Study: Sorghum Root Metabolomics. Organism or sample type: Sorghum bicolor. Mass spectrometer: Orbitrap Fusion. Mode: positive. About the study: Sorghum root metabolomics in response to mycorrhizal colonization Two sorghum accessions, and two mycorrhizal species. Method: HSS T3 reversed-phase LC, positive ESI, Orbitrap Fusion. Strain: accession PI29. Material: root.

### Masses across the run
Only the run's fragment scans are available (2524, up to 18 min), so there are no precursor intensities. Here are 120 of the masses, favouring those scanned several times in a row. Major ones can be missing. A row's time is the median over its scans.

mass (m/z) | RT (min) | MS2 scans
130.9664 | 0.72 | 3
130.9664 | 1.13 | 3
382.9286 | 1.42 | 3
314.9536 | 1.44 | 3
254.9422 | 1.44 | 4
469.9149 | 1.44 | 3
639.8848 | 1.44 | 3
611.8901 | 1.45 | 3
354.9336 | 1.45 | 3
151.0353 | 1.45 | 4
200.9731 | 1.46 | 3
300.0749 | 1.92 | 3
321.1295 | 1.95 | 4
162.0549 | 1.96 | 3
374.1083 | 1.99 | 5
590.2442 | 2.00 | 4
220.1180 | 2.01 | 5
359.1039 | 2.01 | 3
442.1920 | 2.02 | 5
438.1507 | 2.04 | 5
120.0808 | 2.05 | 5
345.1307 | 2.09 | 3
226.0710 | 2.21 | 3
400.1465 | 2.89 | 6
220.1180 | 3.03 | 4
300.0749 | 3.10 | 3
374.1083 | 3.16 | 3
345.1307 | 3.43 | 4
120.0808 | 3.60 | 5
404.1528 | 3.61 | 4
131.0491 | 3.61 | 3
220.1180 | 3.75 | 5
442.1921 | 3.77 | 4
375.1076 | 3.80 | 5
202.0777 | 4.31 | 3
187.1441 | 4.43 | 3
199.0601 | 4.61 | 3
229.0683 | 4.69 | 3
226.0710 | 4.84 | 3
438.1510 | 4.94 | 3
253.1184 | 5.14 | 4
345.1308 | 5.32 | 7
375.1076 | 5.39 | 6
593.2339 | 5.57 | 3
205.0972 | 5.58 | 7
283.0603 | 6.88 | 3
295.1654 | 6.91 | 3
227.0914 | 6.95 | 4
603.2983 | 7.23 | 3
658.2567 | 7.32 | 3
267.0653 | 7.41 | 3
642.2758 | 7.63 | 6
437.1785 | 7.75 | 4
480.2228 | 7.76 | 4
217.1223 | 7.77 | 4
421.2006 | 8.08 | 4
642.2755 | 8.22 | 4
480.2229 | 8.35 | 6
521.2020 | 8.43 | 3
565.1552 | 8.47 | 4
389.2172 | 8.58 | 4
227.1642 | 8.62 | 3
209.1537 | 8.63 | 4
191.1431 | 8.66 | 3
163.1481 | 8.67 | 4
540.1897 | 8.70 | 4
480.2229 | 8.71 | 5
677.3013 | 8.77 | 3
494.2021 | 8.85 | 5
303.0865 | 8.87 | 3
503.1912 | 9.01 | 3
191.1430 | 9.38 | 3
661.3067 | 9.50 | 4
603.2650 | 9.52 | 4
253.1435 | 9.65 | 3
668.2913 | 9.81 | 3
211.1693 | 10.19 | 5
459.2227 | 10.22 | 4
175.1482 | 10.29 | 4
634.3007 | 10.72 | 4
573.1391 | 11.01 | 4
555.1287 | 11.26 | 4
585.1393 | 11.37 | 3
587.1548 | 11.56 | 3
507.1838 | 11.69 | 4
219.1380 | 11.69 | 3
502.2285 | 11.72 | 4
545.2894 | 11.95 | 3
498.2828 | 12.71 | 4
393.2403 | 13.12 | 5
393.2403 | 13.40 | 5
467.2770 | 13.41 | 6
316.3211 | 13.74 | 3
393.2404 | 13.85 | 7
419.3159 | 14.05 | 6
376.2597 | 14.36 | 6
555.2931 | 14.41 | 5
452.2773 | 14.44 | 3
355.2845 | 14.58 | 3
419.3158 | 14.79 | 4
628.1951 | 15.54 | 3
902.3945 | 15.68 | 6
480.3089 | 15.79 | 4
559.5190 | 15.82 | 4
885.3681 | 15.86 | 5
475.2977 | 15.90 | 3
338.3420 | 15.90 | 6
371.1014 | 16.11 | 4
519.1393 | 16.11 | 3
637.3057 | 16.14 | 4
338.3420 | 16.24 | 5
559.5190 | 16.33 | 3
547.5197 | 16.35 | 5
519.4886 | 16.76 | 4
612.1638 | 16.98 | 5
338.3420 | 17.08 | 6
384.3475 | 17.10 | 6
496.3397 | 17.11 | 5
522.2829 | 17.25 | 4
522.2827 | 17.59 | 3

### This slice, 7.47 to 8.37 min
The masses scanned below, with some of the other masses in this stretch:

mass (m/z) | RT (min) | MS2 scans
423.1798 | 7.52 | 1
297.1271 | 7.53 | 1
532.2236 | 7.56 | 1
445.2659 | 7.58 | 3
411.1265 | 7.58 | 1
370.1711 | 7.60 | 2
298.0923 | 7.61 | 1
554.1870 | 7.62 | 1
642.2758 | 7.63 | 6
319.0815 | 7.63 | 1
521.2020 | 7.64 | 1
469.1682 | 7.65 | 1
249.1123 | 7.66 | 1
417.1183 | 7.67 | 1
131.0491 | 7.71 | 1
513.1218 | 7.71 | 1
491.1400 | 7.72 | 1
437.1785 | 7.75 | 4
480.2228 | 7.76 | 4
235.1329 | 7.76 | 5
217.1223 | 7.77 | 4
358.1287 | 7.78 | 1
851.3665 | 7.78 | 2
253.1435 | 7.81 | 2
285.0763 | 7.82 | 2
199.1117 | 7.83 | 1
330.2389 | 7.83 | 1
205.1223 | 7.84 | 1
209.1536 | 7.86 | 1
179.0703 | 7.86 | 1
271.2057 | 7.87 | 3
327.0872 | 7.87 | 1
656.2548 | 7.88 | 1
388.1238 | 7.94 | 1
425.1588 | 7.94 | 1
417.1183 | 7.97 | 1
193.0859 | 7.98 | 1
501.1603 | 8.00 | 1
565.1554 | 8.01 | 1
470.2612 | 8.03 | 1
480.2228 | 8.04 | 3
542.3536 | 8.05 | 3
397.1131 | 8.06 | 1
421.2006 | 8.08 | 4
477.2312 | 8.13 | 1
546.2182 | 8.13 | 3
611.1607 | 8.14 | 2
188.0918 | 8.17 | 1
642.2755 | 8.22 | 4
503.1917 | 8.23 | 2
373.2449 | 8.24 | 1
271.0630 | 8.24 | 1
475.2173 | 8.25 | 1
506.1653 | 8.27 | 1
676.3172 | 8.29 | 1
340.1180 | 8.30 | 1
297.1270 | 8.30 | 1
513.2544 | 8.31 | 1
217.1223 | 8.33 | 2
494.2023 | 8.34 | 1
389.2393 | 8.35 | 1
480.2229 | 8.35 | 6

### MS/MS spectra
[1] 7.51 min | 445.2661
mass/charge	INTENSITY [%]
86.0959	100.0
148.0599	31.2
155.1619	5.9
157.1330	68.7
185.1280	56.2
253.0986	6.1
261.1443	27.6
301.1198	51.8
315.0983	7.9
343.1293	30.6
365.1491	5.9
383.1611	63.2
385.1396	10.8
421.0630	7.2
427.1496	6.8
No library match. No formula scored well. By mass alone: 157.1330 C8H17N2O+, 148.0599 C5H10NO4+, 86.0959 C5H12N+.

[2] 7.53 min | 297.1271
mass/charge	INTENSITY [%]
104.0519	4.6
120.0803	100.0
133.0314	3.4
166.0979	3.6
[M+H]+ of C14H20N2O3S; probably H-Phe-Met-OH, CSCCC(NC(=O)C(N)Cc1ccccc1)C(=O)O or a near isomer. Estimated probability 0.82.
Peak assignments: m/z 120.0803 C8H10N+; m/z 104.0519 C4H10NS+

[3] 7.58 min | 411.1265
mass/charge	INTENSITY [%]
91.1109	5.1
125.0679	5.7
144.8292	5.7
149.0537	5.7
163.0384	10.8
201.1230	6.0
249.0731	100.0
C17H24NaO10+; most likely C17H24O10 as [M+Na]+. No structure assigned. Estimated probability 0.86.
Peak assignments: m/z 249.0731 C11H14NaO5+; m/z 163.0384 C9H7O3+
Structure candidates for C17H24O10 [M+Na]+, most likely first: Verbenalin, COC(=O)C1=COC(OC2OC(CO)C(O)C(O)C2O)C2C(C)CC(=O)C12: 30%; Geniposide, COC(=O)C1=COC(OC2OC(CO)C(O)C(O)C2O)C2C(CO)=CCC12: 5%; something else: 65%

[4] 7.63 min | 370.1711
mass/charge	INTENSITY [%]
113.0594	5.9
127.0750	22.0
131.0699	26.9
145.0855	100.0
Best ion formula, uncertain: C14H28NO10+. Estimated probability 0.64.
Peak assignments: m/z 145.0855 C7H13O3+; m/z 131.0699 C6H11O3+; m/z 127.0750 C7H11O2+; m/z 113.0594 C6H9O2+

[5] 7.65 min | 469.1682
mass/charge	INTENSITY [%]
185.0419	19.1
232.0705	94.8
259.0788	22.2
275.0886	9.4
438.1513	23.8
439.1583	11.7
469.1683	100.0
[M+Na]+ of C20H30O11; a weak lead is COc1cc(C=CCO)cc(OC)c1OC(CO)COC1OC(CO)C(O)C(O)C1O or something close to it. Estimated probability 0.64. Class: Organooxygen compounds.
Peak assignments: m/z 469.1683 C20H30NaO11+ precursor; m/z 275.0886 C13H16NaO5+; m/z 259.0788 C9H16NaO7+; m/z 232.0705 C11H13NaO4+•; m/z 185.0419 C6H10NaO5+

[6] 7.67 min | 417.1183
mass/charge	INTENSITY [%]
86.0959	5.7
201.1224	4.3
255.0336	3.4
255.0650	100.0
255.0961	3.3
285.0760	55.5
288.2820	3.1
[M+H]+ of C21H20O9; a weak lead is Daidzin, O=c1c(-c2ccc(O)cc2)coc2cc(OC3OC(CO)C(O)C(O)C3O)ccc12 or something close to it. Estimated probability 0.70.
Peak assignments: m/z 255.0650 C15H11O4+
Structure candidates for C21H20O9 [M+H]+, most likely first: Daidzin, O=c1c(-c2ccc(O)cc2)coc2cc(OC3OC(CO)C(O)C(O)C3O)ccc12: 18%; O=c1cc(-c2ccccc2)oc2cc(OC3OC(CO)C(O)C(O)C3O)cc(O)c12: 5%; something else: 77%

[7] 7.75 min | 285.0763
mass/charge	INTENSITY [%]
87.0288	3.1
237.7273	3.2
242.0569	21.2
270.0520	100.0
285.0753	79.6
C16H13O5+; most likely C16H12O5 as [M+H]+. No structure assigned. Estimated probability 0.77.
Peak assignments: m/z 285.0753 C16H13O5+ precursor; m/z 270.0520 C15H10O5+•; m/z 242.0569 C14H10O4+•
Structure candidates for C16H12O5 [M+H]+, most likely first: Acacetin, COc1ccc(-c2cc(=O)c3c(O)cc(O)cc3o2)cc1: 27%; Genkwanin, COc1cc(O)c2c(=O)cc(-c3ccc(O)cc3)oc2c1: 5%; biochanin A, COc1ccc(-c2coc3cc(O)cc(O)c3c2=O)cc1: 3%; something else: 65%

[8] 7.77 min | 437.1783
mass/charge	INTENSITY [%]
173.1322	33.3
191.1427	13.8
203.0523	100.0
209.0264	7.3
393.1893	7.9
C20H30NaO9+; most likely C20H30O9 as [M+Na]+. No structure assigned. Estimated probability 0.85.
Peak assignments: m/z 209.0264 C4H10NaO8+; m/z 203.0523 C6H12NaO6+; m/z 191.1427 C13H19O+; m/z 173.1322 C13H17+

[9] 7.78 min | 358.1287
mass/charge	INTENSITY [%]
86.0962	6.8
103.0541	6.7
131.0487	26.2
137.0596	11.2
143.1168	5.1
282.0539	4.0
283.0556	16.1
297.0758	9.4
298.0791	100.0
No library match. No formula scored well. By mass alone: 137.0596 C8H9O2+, 103.0541 C8H7+, 86.0962 C5H12N+.

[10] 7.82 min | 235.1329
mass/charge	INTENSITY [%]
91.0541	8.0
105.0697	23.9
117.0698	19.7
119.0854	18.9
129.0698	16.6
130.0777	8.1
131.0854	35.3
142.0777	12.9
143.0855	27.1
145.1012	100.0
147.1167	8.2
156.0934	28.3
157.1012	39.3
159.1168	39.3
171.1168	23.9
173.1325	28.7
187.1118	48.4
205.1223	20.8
C14H19O3+; most likely C14H18O3 as [M+H]+. No structure assigned. Estimated probability 0.76.
Peak assignments: m/z 205.1223 C13H17O2+; m/z 187.1118 C13H15O+; m/z 173.1325 C13H17+; m/z 171.1168 C13H15+; m/z 159.1168 C12H15+; m/z 157.1012 C12H13+; m/z 156.0934 C12H12+•; m/z 147.1167 C11H15+; m/z 145.1012 C11H13+; m/z 143.0855 C11H11+; m/z 142.0777 C11H10+•; m/z 131.0854 C10H11+; m/z 129.0698 C10H9+; m/z 119.0854 C9H11+; m/z 117.0698 C9H9+; m/z 105.0697 C8H9+; m/z 91.0541 C7H7+
Structure candidates for C14H18O3 [M+H]+, most likely first: Pterosin G, Cc1cc2c(c(C)c1CCO)C(=O)C(CO)C2: 11%; CC1=CC2CC(C)(C)C(O)C2C2=C1COC2=O: 4%; something else: 85%

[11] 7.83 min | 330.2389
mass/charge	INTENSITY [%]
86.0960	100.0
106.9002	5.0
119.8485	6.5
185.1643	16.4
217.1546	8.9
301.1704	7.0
[M+H]+ of C16H31N3O4; a weak lead is Ile-Val-Val, CCC(C)C(N)C(=O)NC(C(=O)NC(C(=O)O)C(C)C)C(C)C or something close to it. Estimated probability 0.52.
Peak assignments: m/z 217.1546 C10H21N2O3+; m/z 185.1643 C10H21N2O+; m/z 86.0960 C5H12N+
Structure candidates for C16H31N3O4 [M+H]+, most likely first: Ile-Val-Val, CCC(C)C(N)C(=O)NC(C(=O)NC(C(=O)O)C(C)C)C(C)C: 21%; Leu-Val-Val, CC(C)CC(N)C(=O)NC(C(=O)NC(C(=O)O)C(C)C)C(C)C: 19%; Val-Leu-Val, CC(C)CC(NC(=O)C(N)C(C)C)C(=O)NC(C(=O)O)C(C)C: 3%; something else: 57%

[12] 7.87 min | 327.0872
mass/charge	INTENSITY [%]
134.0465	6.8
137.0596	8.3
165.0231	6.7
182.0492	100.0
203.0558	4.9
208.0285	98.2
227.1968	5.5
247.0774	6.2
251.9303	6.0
Tentatively CSc1nc(NC(=O)NC(C(=O)O)C(C)O)c2[nH]cnc2n1 (C11H14N6O4S, [M+H]+). Estimated probability 0.54.
Peak assignments: m/z 208.0285 C7H6N5OS+; m/z 182.0492 C6H8N5S+; m/z 165.0231 C6H5N4S+; m/z 134.0465 C5H4N5+
Structure candidates for C11H14N6O4S [M+H]+, most likely first: CSc1nc(NC(=O)NC(C(=O)O)C(C)O)c2[nH]cnc2n1: 54%; something else: 46%

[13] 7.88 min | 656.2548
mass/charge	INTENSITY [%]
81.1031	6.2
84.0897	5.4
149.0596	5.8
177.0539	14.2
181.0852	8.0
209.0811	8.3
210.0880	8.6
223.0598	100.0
Best ion formula, uncertain: C30H42NO15+. Estimated probability 0.57.
Peak assignments: m/z 223.0598 C11H11O5+; m/z 209.0811 C11H13O4+; m/z 181.0852 C10H13O3+; m/z 177.0539 C10H9O3+; m/z 149.0596 C9H9O2+

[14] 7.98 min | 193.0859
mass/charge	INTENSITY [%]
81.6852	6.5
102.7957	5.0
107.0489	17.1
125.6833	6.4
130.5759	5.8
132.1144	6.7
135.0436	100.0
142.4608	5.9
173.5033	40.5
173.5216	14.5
C11H13O3+; most likely C11H12O3 as [M+H]+. No structure assigned. Estimated probability 0.92.
Peak assignments: m/z 135.0436 C8H7O2+; m/z 107.0489 C7H7O+
Structure candidates for C11H12O3 [M+H]+, most likely first: Piperonyl acetone, CC(=O)CCc1ccc2c(c1)OCO2: 33%; Helional, CC(C=O)Cc1ccc2c(c1)OCO2: 5%; something else: 62%

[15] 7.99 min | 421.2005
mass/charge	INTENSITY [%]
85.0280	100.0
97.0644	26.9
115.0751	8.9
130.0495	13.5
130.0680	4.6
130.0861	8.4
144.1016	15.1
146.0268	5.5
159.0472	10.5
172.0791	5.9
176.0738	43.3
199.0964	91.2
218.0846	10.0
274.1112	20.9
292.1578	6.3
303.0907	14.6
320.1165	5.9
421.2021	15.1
C18H33N2O7S+; most likely C18H32N2O7S as [M+H]+. No structure assigned. Estimated probability 0.88.
Peak assignments: m/z 421.2021 C18H33N2O7S+ precursor; m/z 303.0907 C16H17NO3S+•; m/z 218.0846 C9H16NO3S+; m/z 199.0964 C10H15O4+; m/z 176.0738 C7H14NO2S+; m/z 172.0791 C8H14NOS+; m/z 159.0472 C7H11O2S+; m/z 146.0268 C5H8NO2S+; m/z 144.1016 C7H14NO2+; m/z 130.0861 C6H12NO2+; m/z 130.0680 C6H12NS+; m/z 130.0495 C5H8NO3+; m/z 115.0751 C6H11O2+; m/z 97.0644 C6H9O+; m/z 85.0280 C4H5O2+
Structure candidates for C18H32N2O7S [M+H]+, most likely first: CCCC(CC(=O)OC(CC(=O)[O-])C[N+](C)(C)C)SCC(NC(C)=O)C(=O)O (in silico): 18%; something else: 82%

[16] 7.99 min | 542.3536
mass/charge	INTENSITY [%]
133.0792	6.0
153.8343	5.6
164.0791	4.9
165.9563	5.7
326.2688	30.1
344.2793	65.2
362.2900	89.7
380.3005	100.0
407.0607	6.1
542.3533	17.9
C25H52NO11+; most likely C25H51NO11 as [M+H]+. No structure assigned.

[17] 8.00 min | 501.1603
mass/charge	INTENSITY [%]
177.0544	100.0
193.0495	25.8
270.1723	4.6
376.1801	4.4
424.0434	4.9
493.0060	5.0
Best ion formula, uncertain: C22H29O13+. Estimated probability 0.74.
Peak assignments: m/z 193.0495 C10H9O4+; m/z 177.0544 C10H9O3+
Structure candidates for C22H28O13 [M+H]+, most likely first: 4-Methylumbelliferyl beta-cellobioside, Cc1cc(=O)oc2cc(OC3OC(CO)C(OC4OC(CO)C(O)C(O)C4O)C(O)C3O)ccc12: 22%; Cc1cc(=O)oc2cc(OC3OC(CO)C(O)C(O)C3OC3OC(CO)C(O)C(O)C3O)ccc12: 4%; Cc1cc(=O)oc2cc(OC3OC(CO)C(O)C(OC4OC(CO)C(O)C(O)C4O)C3O)ccc12: 3%; something else: 71%

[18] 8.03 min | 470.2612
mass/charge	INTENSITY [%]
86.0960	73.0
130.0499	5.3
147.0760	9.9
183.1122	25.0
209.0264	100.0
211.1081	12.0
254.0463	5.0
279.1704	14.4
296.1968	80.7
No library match. No formula scored well. By mass alone: 147.0760 C5H11N2O3+, 86.0960 C5H12N+.

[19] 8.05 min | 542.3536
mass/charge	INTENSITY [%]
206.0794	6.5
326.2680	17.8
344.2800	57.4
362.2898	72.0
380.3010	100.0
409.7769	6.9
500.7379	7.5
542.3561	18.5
C25H52NO11+; most likely C25H51NO11 as [M+H]+. No structure assigned.

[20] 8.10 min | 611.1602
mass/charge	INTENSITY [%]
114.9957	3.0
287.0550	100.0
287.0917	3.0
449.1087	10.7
Composition C27H31O16+; not identified further.

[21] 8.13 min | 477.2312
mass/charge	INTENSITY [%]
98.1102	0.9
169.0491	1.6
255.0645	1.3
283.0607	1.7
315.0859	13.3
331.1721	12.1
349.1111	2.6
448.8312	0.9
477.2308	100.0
Composition C20H38NaO11+; not identified further. A better scan would help confirm this.

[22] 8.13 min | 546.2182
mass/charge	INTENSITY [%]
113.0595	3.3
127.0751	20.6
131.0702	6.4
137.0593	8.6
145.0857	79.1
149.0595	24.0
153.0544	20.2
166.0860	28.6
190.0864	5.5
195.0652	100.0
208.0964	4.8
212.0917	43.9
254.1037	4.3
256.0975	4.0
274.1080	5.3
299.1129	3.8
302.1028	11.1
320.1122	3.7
C24H36NO13+; most likely C24H35NO13 as [M+H]+. No structure assigned. Estimated probability 0.80.
Peak assignments: m/z 212.0917 C10H14NO4+; m/z 208.0964 C11H14NO3+; m/z 195.0652 C10H11O4+; m/z 190.0864 C11H12NO2+; m/z 166.0860 C9H12NO2+; m/z 153.0544 C8H9O3+; m/z 149.0595 C9H9O2+; m/z 145.0857 C7H13O3+; m/z 137.0593 C8H9O2+; m/z 131.0702 C6H11O3+; m/z 127.0751 C7H11O2+

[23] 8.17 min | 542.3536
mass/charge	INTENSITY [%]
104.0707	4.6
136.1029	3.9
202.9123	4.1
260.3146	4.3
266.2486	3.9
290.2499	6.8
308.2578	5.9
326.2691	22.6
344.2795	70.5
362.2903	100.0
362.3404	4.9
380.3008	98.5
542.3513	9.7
Composition C25H52NO11+; not identified further.

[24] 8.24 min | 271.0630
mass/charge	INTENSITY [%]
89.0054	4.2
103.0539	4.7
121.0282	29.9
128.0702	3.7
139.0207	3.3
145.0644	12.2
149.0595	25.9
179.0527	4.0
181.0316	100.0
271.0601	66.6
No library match. Tentative formulas, best first: C12H15O5S+, score 0.13.

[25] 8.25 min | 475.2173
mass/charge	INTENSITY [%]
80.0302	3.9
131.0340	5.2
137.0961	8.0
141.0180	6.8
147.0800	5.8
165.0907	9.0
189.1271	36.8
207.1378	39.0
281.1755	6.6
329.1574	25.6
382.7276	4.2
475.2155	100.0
Best ion formula, uncertain: C22H35O11+. This spectrum alone may not be enough to confirm it. Estimated probability 0.60.
Peak assignments: m/z 475.2155 C22H35O11+ precursor; m/z 329.1574 C16H25O7+; m/z 207.1378 C13H19O2+; m/z 189.1271 C13H17O+; m/z 165.0907 C10H13O2+; m/z 147.0800 C10H11O+; m/z 141.0180 C6H5O4+; m/z 137.0961 C9H13O+; m/z 131.0340 C5H7O4+

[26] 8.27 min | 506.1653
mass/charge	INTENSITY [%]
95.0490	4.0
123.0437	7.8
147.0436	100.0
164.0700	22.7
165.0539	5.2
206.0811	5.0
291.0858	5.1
C24H28NO11+; most likely C24H27NO11 as [M+H]+. No structure assigned. Estimated probability 0.89.
Peak assignments: m/z 291.0858 C15H15O6+; m/z 206.0811 C11H12NO3+; m/z 165.0539 C9H9O3+; m/z 164.0700 C9H10NO2+; m/z 147.0436 C9H7O2+; m/z 123.0437 C7H7O2+; m/z 95.0490 C6H7O+

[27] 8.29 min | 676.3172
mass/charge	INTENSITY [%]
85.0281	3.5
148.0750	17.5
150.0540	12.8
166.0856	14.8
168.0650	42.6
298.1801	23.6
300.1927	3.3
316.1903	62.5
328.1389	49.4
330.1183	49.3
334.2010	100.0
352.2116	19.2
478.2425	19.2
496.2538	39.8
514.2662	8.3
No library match. No formula scored well. By mass alone: 168.0650 C8H10NO3+, 150.0540 C8H8NO2+.

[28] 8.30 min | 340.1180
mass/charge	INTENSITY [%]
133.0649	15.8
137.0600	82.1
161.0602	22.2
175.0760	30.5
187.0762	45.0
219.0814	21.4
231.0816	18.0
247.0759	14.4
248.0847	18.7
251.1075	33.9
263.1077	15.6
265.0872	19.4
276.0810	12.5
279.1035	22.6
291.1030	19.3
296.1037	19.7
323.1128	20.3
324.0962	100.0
Composition C19H18NO5+; not identified further. A better scan would help confirm this.

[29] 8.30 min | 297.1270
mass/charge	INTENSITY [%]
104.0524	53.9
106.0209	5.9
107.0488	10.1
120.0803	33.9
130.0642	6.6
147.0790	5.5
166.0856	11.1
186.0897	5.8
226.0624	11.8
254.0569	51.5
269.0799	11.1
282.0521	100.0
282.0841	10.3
Composition C14H21N2O3S+; not identified further. A better scan would help confirm this. Much of the strong signal is not assigned to this ion.

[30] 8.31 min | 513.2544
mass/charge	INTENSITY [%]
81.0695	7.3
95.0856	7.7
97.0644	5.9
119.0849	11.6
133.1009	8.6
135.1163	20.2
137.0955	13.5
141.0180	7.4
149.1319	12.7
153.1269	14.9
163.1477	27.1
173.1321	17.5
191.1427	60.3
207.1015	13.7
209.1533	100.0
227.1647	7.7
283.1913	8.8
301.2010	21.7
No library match. No formula scored well. By mass alone: 173.1321 C13H17+, 163.1477 C12H19+, 153.1269 C10H17O+, 149.1319 C11H17+, 141.0180 C6H5O4+, 137.0955 C9H13O+, 135.1163 C10H15+, 133.1009 C10H13+, 119.0849 C9H11+, 97.0644 C6H9O+, 95.0856 C7H11+, 81.0695 C6H9+.

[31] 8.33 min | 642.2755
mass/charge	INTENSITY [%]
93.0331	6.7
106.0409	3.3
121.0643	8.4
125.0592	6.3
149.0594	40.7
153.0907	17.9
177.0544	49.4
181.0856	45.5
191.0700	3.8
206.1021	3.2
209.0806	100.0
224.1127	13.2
C30H44NO14+; most likely C30H40O14 as [M+NH4]+. No structure assigned. Estimated probability 0.90.
Peak assignments: m/z 224.1127 C8H18NO6+; m/z 209.0806 C11H13O4+; m/z 181.0856 C10H13O3+; m/z 177.0544 C10H9O3+; m/z 153.0907 C9H13O2+; m/z 149.0594 C9H9O2+; m/z 125.0592 C7H9O2+; m/z 121.0643 C8H9O+; m/z 93.0331 C6H5O+

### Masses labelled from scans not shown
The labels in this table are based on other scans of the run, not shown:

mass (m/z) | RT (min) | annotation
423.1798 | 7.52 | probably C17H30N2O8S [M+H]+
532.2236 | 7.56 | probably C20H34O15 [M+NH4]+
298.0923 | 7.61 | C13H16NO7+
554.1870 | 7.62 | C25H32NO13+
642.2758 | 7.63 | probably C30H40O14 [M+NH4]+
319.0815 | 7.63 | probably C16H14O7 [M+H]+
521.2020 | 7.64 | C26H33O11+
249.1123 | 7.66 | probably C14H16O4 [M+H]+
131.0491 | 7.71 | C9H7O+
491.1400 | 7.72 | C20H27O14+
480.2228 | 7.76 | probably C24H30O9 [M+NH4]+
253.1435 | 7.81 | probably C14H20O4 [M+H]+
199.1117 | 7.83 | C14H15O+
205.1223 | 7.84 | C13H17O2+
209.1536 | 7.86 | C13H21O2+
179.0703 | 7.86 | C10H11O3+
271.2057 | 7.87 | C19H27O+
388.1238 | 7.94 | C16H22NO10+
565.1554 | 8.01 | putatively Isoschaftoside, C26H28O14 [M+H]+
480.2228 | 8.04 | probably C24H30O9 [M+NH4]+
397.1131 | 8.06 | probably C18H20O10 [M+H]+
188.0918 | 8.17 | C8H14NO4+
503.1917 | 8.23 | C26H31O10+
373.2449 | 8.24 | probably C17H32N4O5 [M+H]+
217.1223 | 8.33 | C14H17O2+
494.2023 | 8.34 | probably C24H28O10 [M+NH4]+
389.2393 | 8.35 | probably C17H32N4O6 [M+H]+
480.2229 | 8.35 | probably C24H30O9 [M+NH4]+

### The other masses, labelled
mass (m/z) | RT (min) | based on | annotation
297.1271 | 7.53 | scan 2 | likely H-Phe-Met-OH or an isomer, C14H20N2O3S [M+H]+
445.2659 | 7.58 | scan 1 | unassigned
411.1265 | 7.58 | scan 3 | probably C17H24O10 [M+Na]+
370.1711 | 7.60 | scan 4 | tentatively C14H28NO10+
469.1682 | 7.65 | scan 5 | tentatively COc1cc(C=CCO)cc(OC)c1OC(CO)COC1OC(CO)C(O)C(O)C1O or an isomer, C20H30O11 [M+Na]+
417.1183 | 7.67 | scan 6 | tentatively Daidzin or an isomer, C21H20O9 [M+H]+
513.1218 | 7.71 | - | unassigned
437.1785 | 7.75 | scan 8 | probably C20H30O9 [M+Na]+
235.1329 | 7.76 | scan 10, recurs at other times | probably C14H18O3 [M+H]+ (perhaps background, or a peak's tail)
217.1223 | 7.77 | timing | probably [M+H-2H2O]+ of the molecule that gives 253.1435 (C14H20O4)
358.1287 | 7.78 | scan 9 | unassigned
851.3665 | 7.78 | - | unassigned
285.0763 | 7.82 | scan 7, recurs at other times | probably C16H12O5 [M+H]+ (perhaps background, or a peak's tail)
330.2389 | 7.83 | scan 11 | tentatively Ile-Val-Val or an isomer, C16H31N3O4 [M+H]+
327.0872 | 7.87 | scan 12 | tentatively CSc1nc(NC(=O)NC(C(=O)O)C(C)O)c2[nH]cnc2n1, C11H14N6O4S [M+H]+
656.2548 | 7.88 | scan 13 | tentatively C30H42NO15+
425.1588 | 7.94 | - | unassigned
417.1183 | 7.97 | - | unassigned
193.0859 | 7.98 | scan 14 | probably C11H12O3 [M+H]+
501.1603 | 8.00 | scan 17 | tentatively C22H29O13+
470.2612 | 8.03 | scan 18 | unassigned
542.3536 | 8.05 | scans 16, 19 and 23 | probably C25H51NO11 [M+H]+
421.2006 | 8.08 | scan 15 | probably C18H32N2O7S [M+H]+
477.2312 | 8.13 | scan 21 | probably C20H38NaO11+
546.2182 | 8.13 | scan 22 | probably C24H35NO13 [M+H]+
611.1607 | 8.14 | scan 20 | probably C27H31O16+
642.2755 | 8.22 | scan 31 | probably C30H40O14 [M+NH4]+
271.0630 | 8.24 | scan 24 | unassigned
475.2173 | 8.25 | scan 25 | tentatively C22H35O11+
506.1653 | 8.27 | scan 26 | probably C24H27NO11 [M+H]+
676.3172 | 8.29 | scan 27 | unassigned
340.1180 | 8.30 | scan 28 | probably C19H18NO5+
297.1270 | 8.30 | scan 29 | probably C14H21N2O3S+ (the spectrum may be mixed)
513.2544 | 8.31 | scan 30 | unassigned

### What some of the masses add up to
- At 7.81 min, 2 masses probably come from one molecule, C14H20O4: 253.1435 [M+H]+ and 217.1223 [M+H-2H2O]+.